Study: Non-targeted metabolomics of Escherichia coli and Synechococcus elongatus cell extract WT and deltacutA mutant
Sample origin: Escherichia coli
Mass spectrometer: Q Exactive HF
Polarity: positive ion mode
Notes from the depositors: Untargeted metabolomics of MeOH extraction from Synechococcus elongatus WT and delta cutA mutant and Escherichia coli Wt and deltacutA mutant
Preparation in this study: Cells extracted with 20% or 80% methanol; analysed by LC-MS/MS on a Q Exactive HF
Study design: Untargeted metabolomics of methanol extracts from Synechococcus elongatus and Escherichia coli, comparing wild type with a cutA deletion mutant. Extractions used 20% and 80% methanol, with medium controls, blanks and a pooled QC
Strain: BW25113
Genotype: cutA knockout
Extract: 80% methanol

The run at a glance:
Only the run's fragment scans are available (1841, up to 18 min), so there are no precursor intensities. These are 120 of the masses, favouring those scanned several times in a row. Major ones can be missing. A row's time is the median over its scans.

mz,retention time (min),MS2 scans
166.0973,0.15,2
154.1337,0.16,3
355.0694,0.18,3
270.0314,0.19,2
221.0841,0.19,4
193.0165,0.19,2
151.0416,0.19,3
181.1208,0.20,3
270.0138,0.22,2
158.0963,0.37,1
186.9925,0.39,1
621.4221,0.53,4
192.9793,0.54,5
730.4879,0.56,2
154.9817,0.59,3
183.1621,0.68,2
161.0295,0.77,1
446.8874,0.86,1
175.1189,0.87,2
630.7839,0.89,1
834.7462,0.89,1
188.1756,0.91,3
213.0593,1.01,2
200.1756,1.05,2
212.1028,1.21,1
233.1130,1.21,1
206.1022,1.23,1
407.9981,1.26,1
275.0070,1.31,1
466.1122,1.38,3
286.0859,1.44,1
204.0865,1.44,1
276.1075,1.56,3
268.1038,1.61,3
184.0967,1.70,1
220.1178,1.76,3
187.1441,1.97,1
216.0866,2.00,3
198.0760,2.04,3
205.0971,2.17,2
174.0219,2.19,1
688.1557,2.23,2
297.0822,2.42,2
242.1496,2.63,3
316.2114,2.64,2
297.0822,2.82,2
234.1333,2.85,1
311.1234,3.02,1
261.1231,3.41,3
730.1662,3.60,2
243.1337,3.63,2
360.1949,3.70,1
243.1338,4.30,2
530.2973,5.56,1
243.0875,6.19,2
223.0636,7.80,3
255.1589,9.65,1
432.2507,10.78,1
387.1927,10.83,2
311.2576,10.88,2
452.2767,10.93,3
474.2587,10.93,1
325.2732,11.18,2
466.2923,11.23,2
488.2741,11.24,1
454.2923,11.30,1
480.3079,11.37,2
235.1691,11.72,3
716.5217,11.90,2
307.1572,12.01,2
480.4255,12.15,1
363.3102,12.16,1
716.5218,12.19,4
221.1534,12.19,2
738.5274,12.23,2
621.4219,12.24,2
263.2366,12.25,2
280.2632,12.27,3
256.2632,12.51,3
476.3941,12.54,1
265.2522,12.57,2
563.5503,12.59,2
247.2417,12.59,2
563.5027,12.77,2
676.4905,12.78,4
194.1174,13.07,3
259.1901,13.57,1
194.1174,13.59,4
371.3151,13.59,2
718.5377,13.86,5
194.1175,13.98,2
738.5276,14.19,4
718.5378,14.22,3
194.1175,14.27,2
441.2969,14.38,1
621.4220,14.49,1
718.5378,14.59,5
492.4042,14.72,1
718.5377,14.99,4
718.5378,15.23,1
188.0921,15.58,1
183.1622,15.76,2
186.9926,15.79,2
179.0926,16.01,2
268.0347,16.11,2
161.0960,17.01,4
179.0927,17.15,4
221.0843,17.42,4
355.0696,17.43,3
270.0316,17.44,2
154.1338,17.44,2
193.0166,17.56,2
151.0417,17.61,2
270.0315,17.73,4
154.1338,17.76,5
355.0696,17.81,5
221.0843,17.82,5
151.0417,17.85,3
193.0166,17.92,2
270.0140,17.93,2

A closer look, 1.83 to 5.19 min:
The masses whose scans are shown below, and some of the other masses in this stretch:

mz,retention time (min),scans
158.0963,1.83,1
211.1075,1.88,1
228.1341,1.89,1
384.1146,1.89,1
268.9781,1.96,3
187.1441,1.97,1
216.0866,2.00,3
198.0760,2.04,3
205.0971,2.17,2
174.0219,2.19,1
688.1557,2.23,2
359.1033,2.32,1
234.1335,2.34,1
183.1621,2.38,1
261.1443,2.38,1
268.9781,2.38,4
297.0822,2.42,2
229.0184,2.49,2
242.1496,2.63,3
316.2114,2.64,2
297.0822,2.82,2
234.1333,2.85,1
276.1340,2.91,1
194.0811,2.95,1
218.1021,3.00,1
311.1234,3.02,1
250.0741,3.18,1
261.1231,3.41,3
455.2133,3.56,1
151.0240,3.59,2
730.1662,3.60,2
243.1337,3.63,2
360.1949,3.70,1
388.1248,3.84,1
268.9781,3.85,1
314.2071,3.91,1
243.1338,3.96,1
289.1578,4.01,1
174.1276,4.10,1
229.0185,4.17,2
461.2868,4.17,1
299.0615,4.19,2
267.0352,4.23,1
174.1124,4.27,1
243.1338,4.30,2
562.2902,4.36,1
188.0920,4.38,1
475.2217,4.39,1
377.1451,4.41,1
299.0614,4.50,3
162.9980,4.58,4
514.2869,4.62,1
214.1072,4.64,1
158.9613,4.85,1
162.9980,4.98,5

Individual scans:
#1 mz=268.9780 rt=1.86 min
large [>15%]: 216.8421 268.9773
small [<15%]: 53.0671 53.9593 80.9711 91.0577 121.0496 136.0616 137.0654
No confident formula. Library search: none.

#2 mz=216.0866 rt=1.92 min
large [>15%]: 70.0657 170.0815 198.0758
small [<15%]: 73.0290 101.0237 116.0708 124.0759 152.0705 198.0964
Likely Succinyl-L-proline, O=C(O)CCC(=O)N1CCCC1C(=O)O (C9H13NO5, [M+H]+). Confidence 0.77. Likely class: Carboxylic acids and derivatives.
Candidates for C9H13NO5 [M+H]+, with the chance of each: Succinyl-L-proline, O=C(O)CCC(=O)N1CCCC1C(=O)O, p=0.77 | other, p=0.23
Peak formulas, by exact mass: 70.0657 = C4H8N+ pyrrolinium (proline/pyrrolidine immonium) | 101.0237 = C4H5O3+ (*C(=O)CCC(=O)O) | 116.0708 = C5H10NO2+ (*N1CCCC1C(=O)O) | 124.0759 = C7H10NO+ | 152.0705 = C8H10NO2+ | 170.0815 = C8H12NO3+ | 198.0758 = C9H12NO4+

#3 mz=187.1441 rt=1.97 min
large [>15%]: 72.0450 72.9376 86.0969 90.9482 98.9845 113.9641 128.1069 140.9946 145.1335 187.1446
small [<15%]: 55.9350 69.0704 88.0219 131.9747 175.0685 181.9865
[M+H]+ of C9H18N2O2; best candidate, uncertain: N-(5-acetamidopentyl)acetamide, CC(=O)NCCCCCNC(C)=O. Confidence 0.54.
Candidates for C9H18N2O2 [M+H]+, with the chance of each: N-(5-acetamidopentyl)acetamide, CC(=O)NCCCCCNC(C)=O, p=0.54 | other, p=0.46
Peak formulas, by exact mass: 69.0704 = C5H9+ | 72.0450 = C3H6NO+ | 86.0969 = C5H12N+ | 128.1069 = C7H14NO+ | 145.1335 = C7H17N2O+ | 187.1446 = C9H19N2O2+ (precursor)

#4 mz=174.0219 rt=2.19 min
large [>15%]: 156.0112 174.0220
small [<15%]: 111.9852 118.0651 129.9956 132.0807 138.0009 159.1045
[M+H]+ of C6H7NO3S; best candidate, uncertain: 2-(1-hydroxyethyl)-1,3-thiazole-4-carboxylic acid, CC(O)c1nc(C(=O)O)cs1. Confidence 0.69.
Candidates for C6H7NO3S [M+H]+, with the chance of each: 2-(1-hydroxyethyl)-1,3-thiazole-4-carboxylic acid, CC(O)c1nc(C(=O)O)cs1, p=0.69 | other, p=0.31
Peak formulas, by exact mass: 156.0112 = C6H6NO2S+ | 174.0220 = C6H8NO3S+ (precursor)

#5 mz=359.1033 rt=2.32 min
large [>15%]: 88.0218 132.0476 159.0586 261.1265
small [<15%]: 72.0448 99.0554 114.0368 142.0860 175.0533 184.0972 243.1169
Likely Phosphopantetheine, CC(C)(COP(=O)(O)O)C(O)C(=O)NCCC(=O)NCCS (C11H23N2O7PS, [M+H]+). Confidence 0.80. Likely class: Organic phosphoric acids and derivatives.
Candidates for C11H23N2O7PS [M+H]+, with the chance of each: Phosphopantetheine, CC(C)(COP(=O)(O)O)C(O)C(=O)NCCC(=O)NCCS, p=0.80 | other, p=0.20
Peak formulas, by exact mass: 72.0448 = C3H6NO+ | 88.0218 = C3H6NS+ | 99.0554 = C4H7N2O+ | 114.0368 = C5H8NS+ | 132.0476 = C5H10NOS+ (*CCC(=O)NCCS) | 142.0860 = C7H12NO2+ | 159.0586 = C6H11N2OS+ | 175.0533 = C6H11N2O2S+ (*C(=O)NCCC(=O)NCCS) | 184.0972 = C9H14NO3+ | 261.1265 = C11H21N2O3S+ (*CC(C)(C)C(O)C(=O)NCCC(=O)NCCS)

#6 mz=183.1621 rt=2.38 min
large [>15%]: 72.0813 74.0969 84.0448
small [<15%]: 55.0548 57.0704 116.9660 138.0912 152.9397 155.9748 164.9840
Small ions: 74.0969 C4H12N+, 72.0813 C4H10N+. No confident formula. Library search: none.

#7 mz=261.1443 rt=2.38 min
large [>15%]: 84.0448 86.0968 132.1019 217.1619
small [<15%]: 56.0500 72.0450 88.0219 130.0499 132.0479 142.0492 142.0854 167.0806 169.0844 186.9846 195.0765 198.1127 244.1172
[M+H]+ of C11H20N2O5; a weak lead is gamma-Glutamylleucine, CC(C)CC(NC(=O)CCC(N)C(=O)O)C(=O)O or something close to it. Confidence 0.56.
Peak formulas, by exact mass: 56.0500 = C3H6N+ | 84.0448 = C4H6NO+ | 86.0968 = C5H12N+ | 130.0499 = C5H8NO3+ | 132.1019 = C6H14NO2+ | 195.0765 = C9H11N2O3+ | 198.1127 = C10H16NO3+

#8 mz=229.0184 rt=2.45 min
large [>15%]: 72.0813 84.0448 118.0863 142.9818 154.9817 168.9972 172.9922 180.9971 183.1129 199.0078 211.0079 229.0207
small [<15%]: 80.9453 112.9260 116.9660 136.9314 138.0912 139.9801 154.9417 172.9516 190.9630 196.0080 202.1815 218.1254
Losses from the precursor: H2O to 211.0079, CH2O to 199.0078, C2H4O2 to 168.9972. No confident formula. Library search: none.

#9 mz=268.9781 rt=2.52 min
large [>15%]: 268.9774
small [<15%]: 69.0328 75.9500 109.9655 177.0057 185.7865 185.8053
Reads as inorganic or metal-containing ion. Confidence 0.65.

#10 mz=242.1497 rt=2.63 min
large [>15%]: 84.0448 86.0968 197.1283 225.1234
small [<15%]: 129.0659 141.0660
[M+H]+ of C11H19N3O3; a weak lead is CC(C)CC1NC(=O)C(CCC(N)=O)NC1=O or something close to it. Confidence 0.64.
Peak formulas, by exact mass: 84.0448 = C4H6NO+ | 86.0968 = C5H12N+ | 129.0659 = C5H9N2O2+ | 141.0660 = C6H9N2O2+ | 197.1283 = C10H17N2O2+ | 225.1234 = C11H17N2O3+

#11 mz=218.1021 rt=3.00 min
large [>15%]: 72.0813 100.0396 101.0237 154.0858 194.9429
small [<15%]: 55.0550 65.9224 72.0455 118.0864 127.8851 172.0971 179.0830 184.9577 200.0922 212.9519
Likely 2-(3-carboxypropanoylamino)-3-methylbutanoic acid, CC(C)C(NC(=O)CCC(=O)O)C(=O)O (C9H15NO5, [M+H]+). Confidence 0.71. Likely class: Carboxylic acids and derivatives.
Candidates for C9H15NO5 [M+H]+, with the chance of each: 2-(3-carboxypropanoylamino)-3-methylbutanoic acid, CC(C)C(NC(=O)CCC(=O)O)C(=O)O, p=0.71 | other, p=0.29
Peak formulas, by exact mass: 55.0550 = C4H7+ | 72.0813 = C4H10N+ valine immonium | 100.0396 = C4H6NO2+ | 101.0237 = C4H5O3+ (*C(=O)CCC(=O)O) | 118.0864 = C5H12NO2+ (*NC(C(=O)O)C(C)C) | 154.0858 = C8H12NO2+ | 172.0971 = C8H14NO3+ | 200.0922 = C9H14NO4+

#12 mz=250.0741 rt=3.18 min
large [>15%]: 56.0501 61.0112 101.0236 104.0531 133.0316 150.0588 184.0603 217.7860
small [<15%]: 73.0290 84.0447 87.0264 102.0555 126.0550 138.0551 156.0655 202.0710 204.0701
Likely N-succinyl methionine, CSCCC(NC(=O)CCC(=O)O)C(=O)O (C9H15NO5S, [M+H]+). Confidence 0.75.
Candidates for C9H15NO5S [M+H]+, with the chance of each: N-succinyl methionine, CSCCC(NC(=O)CCC(=O)O)C(=O)O, p=0.75 | other, p=0.25
Peak formulas, by exact mass: 56.0501 = C3H6N+ | 61.0112 = C2H5S+ | 73.0290 = C3H5O2+ | 84.0447 = C4H6NO+ | 87.0264 = C4H7S+ | 101.0236 = C4H5O3+ (*C(=O)CCC(=O)O) | 102.0555 = C4H8NO2+ | 104.0531 = C4H10NS+ | 126.0550 = C6H8NO2+ | 133.0316 = C5H9O2S+ (*C(CCSC)C(=O)O) | 138.0551 = C7H8NO2+ | 150.0588 = C5H12NO2S+ (*NC(CCSC)C(=O)O) | 156.0655 = C7H10NO3+ | 184.0603 = C8H10NO4+ | 202.0710 = C8H12NO5+ | 204.0701 = C8H14NO3S+

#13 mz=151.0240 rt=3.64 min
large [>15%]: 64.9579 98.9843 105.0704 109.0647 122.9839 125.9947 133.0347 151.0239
No confident formula. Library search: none.

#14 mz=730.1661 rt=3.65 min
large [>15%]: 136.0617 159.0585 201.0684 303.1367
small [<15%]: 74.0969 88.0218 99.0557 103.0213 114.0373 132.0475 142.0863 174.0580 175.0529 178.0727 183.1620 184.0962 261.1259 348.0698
Likely 3'-dephospho-acetyl-coenzyme A, CC(=O)SCCNC(=O)CCNC(=O)C(O)C(C)(C)COP(=O)(O)OP(=O)(O)OCC1OC(n2cnc3c(N)ncnc32)C(O)C1O (C23H37N7O14P2S, [M+H]+). Confidence 0.71.
Candidates for C23H37N7O14P2S [M+H]+, with the chance of each: 3'-dephospho-acetyl-coenzyme A, CC(=O)SCCNC(=O)CCNC(=O)C(O)C(C)(C)COP(=O)(O)OP(=O)(O)OCC1OC(n2cnc3c(N)ncnc32)C(O)C1O, p=0.71 | other, p=0.29
Peak formulas, by exact mass: 74.0969 = C4H12N+ | 88.0218 = C3H6NS+ | 99.0557 = C4H7N2O+ | 103.0213 = C4H7OS+ (*CCSC(C)=O) | 132.0475 = C5H10NOS+ | 136.0617 = C5H6N5+ protonated adenine | 159.0585 = C6H11N2OS+ | 178.0727 = C7H8N5O+

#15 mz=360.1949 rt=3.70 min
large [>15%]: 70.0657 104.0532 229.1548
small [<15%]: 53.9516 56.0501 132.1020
C16H30N3O4S+; most likely C16H29N3O4S as [M+H]+. No structure assigned. Confidence 0.88.
Candidates for C16H29N3O4S [M+H]+, with the chance of each: Met-Pro-Leu, CSCCC(N)C(=O)N1CCCC1C(=O)NC(CC(C)C)C(=O)O, p=0.20 | Met-Pro-Ile, CCC(C)C(NC(=O)C1CCCN1C(=O)C(N)CCSC)C(=O)O, p=0.17 | other, p=0.63
Peak formulas, by exact mass: 56.0501 = C3H6N+ | 70.0657 = C4H8N+ | 104.0532 = C4H10NS+ | 132.1020 = C6H14NO2+ | 229.1548 = C11H21N2O3+

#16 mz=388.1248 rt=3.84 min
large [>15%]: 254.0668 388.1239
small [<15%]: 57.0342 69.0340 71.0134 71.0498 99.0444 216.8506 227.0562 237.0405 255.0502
[M+H]+ of C17H17N5O6; a weak lead is Cc1cc2nc3c(=O)[nH]c(=O)nc-3n(CC(O)C(O)C(O)CO)c2cc1C#N or something close to it. Confidence 0.51.
Candidates for C17H17N5O6 [M+H]+, with the chance of each: Cc1cc2nc3c(=O)[nH]c(=O)nc-3n(CC(O)C(O)C(O)CO)c2cc1C#N, p=0.37 | [C-]#[N+]c1cc2c(cc1C)nc1c(=O)[nH]c(=O)nc-1n2CC(O)C(O)C(O)CO, p=0.06 | other, p=0.57
Peak formulas, by exact mass: 57.0342 = C3H5O+ | 69.0340 = C4H5O+ | 99.0444 = C5H7O2+ | 388.1239 = C17H18N5O6+ (precursor)

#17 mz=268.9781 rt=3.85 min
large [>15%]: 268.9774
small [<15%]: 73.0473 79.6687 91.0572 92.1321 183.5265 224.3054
Reads as siloxane background ion. Confidence 0.95.

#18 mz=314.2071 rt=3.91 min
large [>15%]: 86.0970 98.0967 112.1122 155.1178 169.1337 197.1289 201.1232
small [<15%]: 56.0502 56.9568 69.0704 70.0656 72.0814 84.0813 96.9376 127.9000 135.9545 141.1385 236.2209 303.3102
C15H28N3O4+; most likely C15H27N3O4 as [M+H]+. No structure assigned. Confidence 0.78.
Peak formulas, by exact mass: 56.0502 = C3H6N+ | 69.0704 = C5H9+ | 72.0814 = C4H10N+ | 86.0970 = C5H12N+ | 98.0967 = C6H12N+ | 112.1122 = C7H14N+ | 141.1385 = C8H17N2+ | 155.1178 = C8H15N2O+ | 169.1337 = C9H17N2O+ | 197.1289 = C10H17N2O2+ | 201.1232 = C9H17N2O3+

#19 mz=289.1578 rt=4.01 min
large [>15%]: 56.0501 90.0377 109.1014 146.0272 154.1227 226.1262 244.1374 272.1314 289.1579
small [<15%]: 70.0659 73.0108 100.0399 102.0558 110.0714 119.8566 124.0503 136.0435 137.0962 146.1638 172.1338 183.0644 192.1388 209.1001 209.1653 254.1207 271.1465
Tentative composition C13H25N2O3S+. Confidence 0.54.
Peak formulas, by exact mass: 56.0501 = C3H6N+ | 70.0659 = C4H8N+ | 73.0108 = C3H5S+ | 90.0377 = C3H8NS+ | 100.0399 = C4H6NO2+ | 102.0558 = C4H8NO2+ | 109.1014 = C8H13+ | 136.0435 = C4H10NO2S+ | 137.0962 = C9H13O+ | 146.0272 = C5H8NO2S+ | 154.1227 = C9H16NO+ | 172.1338 = C9H18NO2+ | 192.1388 = C12H18NO+ | 209.1001 = C12H17OS+ | 209.1653 = C12H21N2O+ | 226.1262 = C12H20NOS+ | 244.1374 = C12H22NO2S+ | 254.1207 = C13H20NO2S+ | 272.1314 = C13H22NO3S+ | 289.1579 = C13H25N2O3S+ (precursor)

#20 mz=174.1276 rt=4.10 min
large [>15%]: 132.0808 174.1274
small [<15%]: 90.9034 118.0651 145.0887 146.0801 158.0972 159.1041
Likely 2,2,4-Trimethyl-1,2-dihydroquinoline, CC1=CC(C)(C)Nc2ccccc21 or a close isomer (C12H15N, [M+H]+). Confidence 0.74.
Candidates for C12H15N [M+H]+, with the chance of each: 2,2,4-Trimethyl-1,2-dihydroquinoline, CC1=CC(C)(C)Nc2ccccc21, p=0.40 | other, p=0.60
Peak formulas, by exact mass: 118.0651 = C8H8N+ | 132.0808 = C9H10N+ | 145.0887 = C10H11N+• | 158.0972 = C11H12N+ | 159.1041 = C11H13N+• | 174.1274 = C12H16N+ (precursor)

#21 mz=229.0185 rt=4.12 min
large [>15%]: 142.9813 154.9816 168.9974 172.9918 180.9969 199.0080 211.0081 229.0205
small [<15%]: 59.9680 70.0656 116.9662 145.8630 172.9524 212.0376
Losses from the precursor: H2O to 211.0081, CH2O to 199.0080, C2H4O2 to 168.9974. No confident formula. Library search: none.

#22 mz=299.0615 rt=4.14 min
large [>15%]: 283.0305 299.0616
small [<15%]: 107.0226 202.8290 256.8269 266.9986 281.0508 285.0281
Reads as metal adduct ion. Confidence 0.52.

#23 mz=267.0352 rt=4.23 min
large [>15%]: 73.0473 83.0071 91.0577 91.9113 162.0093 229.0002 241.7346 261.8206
Reads as siloxane background ion. Confidence 0.95.

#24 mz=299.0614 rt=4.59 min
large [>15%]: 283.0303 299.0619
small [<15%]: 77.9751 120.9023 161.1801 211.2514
Reads as metal adduct ion. This scan alone may not settle the call. Confidence 0.73.

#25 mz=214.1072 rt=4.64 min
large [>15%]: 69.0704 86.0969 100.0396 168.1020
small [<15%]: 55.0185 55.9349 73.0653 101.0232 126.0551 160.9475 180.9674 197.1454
Likely 2-(3-carboxypropanoylamino)-3-methylpentanoic acid, CCC(C)C(NC(=O)CCC(=O)O)C(=O)O or a close isomer (C10H17NO5, [M+H-H2O]+). Confidence 0.85. Likely class: Carboxylic acids and derivatives.
Peak formulas, by exact mass: 69.0704 = C5H9+ | 86.0969 = C5H12N+ | 100.0396 = C4H6NO2+ | 101.0232 = C4H5O3+ | 126.0551 = C6H8NO2+ | 168.1020 = C9H14NO2+

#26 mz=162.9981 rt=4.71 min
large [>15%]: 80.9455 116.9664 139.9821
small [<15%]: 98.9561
Reads as inorganic or metal-containing ion. Confidence 0.80.

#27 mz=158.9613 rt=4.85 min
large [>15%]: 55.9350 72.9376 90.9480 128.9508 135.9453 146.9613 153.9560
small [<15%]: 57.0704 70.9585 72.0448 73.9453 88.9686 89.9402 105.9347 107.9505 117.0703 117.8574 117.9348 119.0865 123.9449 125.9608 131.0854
Reads as salt cluster ion. Confidence 0.80.

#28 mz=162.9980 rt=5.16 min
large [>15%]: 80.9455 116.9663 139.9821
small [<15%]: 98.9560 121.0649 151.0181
Reads as inorganic or metal-containing ion. Confidence 0.80.

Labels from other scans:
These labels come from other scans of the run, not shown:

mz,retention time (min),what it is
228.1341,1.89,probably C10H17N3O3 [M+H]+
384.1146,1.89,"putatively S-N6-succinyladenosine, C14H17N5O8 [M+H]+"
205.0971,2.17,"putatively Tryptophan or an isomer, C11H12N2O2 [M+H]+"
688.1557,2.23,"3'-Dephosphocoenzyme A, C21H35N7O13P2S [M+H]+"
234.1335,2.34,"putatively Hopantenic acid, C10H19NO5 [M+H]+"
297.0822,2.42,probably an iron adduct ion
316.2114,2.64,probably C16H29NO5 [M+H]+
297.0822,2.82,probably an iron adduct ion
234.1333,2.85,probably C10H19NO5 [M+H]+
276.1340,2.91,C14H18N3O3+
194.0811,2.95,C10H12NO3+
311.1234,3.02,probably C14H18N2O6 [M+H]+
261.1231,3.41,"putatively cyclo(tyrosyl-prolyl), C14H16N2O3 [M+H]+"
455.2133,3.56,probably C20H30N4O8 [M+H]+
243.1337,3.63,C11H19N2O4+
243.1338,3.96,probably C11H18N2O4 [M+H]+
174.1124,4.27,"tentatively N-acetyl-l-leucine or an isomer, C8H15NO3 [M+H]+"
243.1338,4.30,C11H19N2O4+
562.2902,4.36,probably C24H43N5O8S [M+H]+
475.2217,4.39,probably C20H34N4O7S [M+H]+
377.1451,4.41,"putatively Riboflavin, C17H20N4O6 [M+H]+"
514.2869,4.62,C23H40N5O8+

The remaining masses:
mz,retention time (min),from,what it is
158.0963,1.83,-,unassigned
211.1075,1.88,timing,probably [M+H-NH3]+ of the molecule that gives 228.1341 (C10H17N3O3)
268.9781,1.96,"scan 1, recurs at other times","unassigned (perhaps background, or a peak's tail)"
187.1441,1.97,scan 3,"tentatively N-(5-acetamidopentyl)acetamide, C9H18N2O2 [M+H]+"
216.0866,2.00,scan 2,"likely Succinyl-L-proline, C9H13NO5 [M+H]+"
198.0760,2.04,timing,probably [M+H-H2O]+ of the molecule that gives 216.0866 (likely Succinyl-L-proline)
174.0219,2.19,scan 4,"tentatively 2-(1-hydroxyethyl)-1,3-thiazole-4-carboxylic acid, C6H7NO3S [M+H]+"
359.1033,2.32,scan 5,"likely Phosphopantetheine, C11H23N2O7PS [M+H]+"
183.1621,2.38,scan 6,unassigned
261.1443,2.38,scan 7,"tentatively gamma-Glutamylleucine or an isomer, C11H20N2O5 [M+H]+"
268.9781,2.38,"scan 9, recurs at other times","probably an inorganic or metal-containing ion (perhaps background, or a peak's tail)"
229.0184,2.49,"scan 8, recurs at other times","unassigned (perhaps background, or a peak's tail)"
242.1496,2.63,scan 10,"tentatively CC(C)CC1NC(=O)C(CCC(N)=O)NC1=O or an isomer, C11H19N3O3 [M+H]+"
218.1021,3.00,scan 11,"likely 2-(3-carboxypropanoylamino)-3-methylbutanoic acid, C9H15NO5 [M+H]+"
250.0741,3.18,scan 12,"likely N-succinyl methionine, C9H15NO5S [M+H]+"
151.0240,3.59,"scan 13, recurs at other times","unassigned (perhaps background, or a peak's tail)"
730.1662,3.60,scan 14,"likely 3'-dephospho-acetyl-coenzyme A, C23H37N7O14P2S [M+H]+"
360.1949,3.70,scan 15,probably C16H29N3O4S [M+H]+
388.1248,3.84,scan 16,"tentatively Cc1cc2nc3c(=O)[nH]c(=O)nc-3n(CC(O)C(O)C(O)CO)c2cc1C#N or an isomer, C17H17N5O6 [M+H]+"
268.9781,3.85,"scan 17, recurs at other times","probably a siloxane background ion (perhaps background, or a peak's tail)"
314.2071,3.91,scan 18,probably C15H27N3O4 [M+H]+
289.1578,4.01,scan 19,tentatively C13H25N2O3S+
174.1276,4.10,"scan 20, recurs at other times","likely 2,2,4-Trimethyl-1,2-dihydroquinoline or an isomer, C12H15N [M+H]+, usually a lab contaminant (perhaps background, or a peak's tail)"
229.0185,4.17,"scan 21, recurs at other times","unassigned (perhaps background, or a peak's tail)"
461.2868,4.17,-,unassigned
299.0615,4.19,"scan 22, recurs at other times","probably a metal adduct ion (perhaps background, or a peak's tail)"
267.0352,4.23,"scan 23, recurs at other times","probably a siloxane background ion (perhaps background, or a peak's tail)"
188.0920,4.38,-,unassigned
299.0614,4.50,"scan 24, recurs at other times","probably a metal adduct ion (perhaps background, or a peak's tail)"
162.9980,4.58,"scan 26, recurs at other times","probably an inorganic or metal-containing ion (perhaps background, or a peak's tail)"
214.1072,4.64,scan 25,"likely 2-(3-carboxypropanoylamino)-3-methylpentanoic acid or an isomer, C10H17NO5 [M+H-H2O]+"
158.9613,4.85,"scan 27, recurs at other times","probably a salt cluster ion (perhaps background, or a peak's tail)"
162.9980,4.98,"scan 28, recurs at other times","probably an inorganic or metal-containing ion (perhaps background, or a peak's tail)"

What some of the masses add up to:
- At 1.89 min, 2 masses probably come from one molecule, C10H17N3O3: 228.1341 [M+H]+ and 211.1075 [M+H-NH3]+.
- At 2.00 min, 2 masses probably come from one molecule, likely Succinyl-L-proline (C9H13NO5): 216.0866 [M+H]+ and 198.0760 [M+H-H2O]+.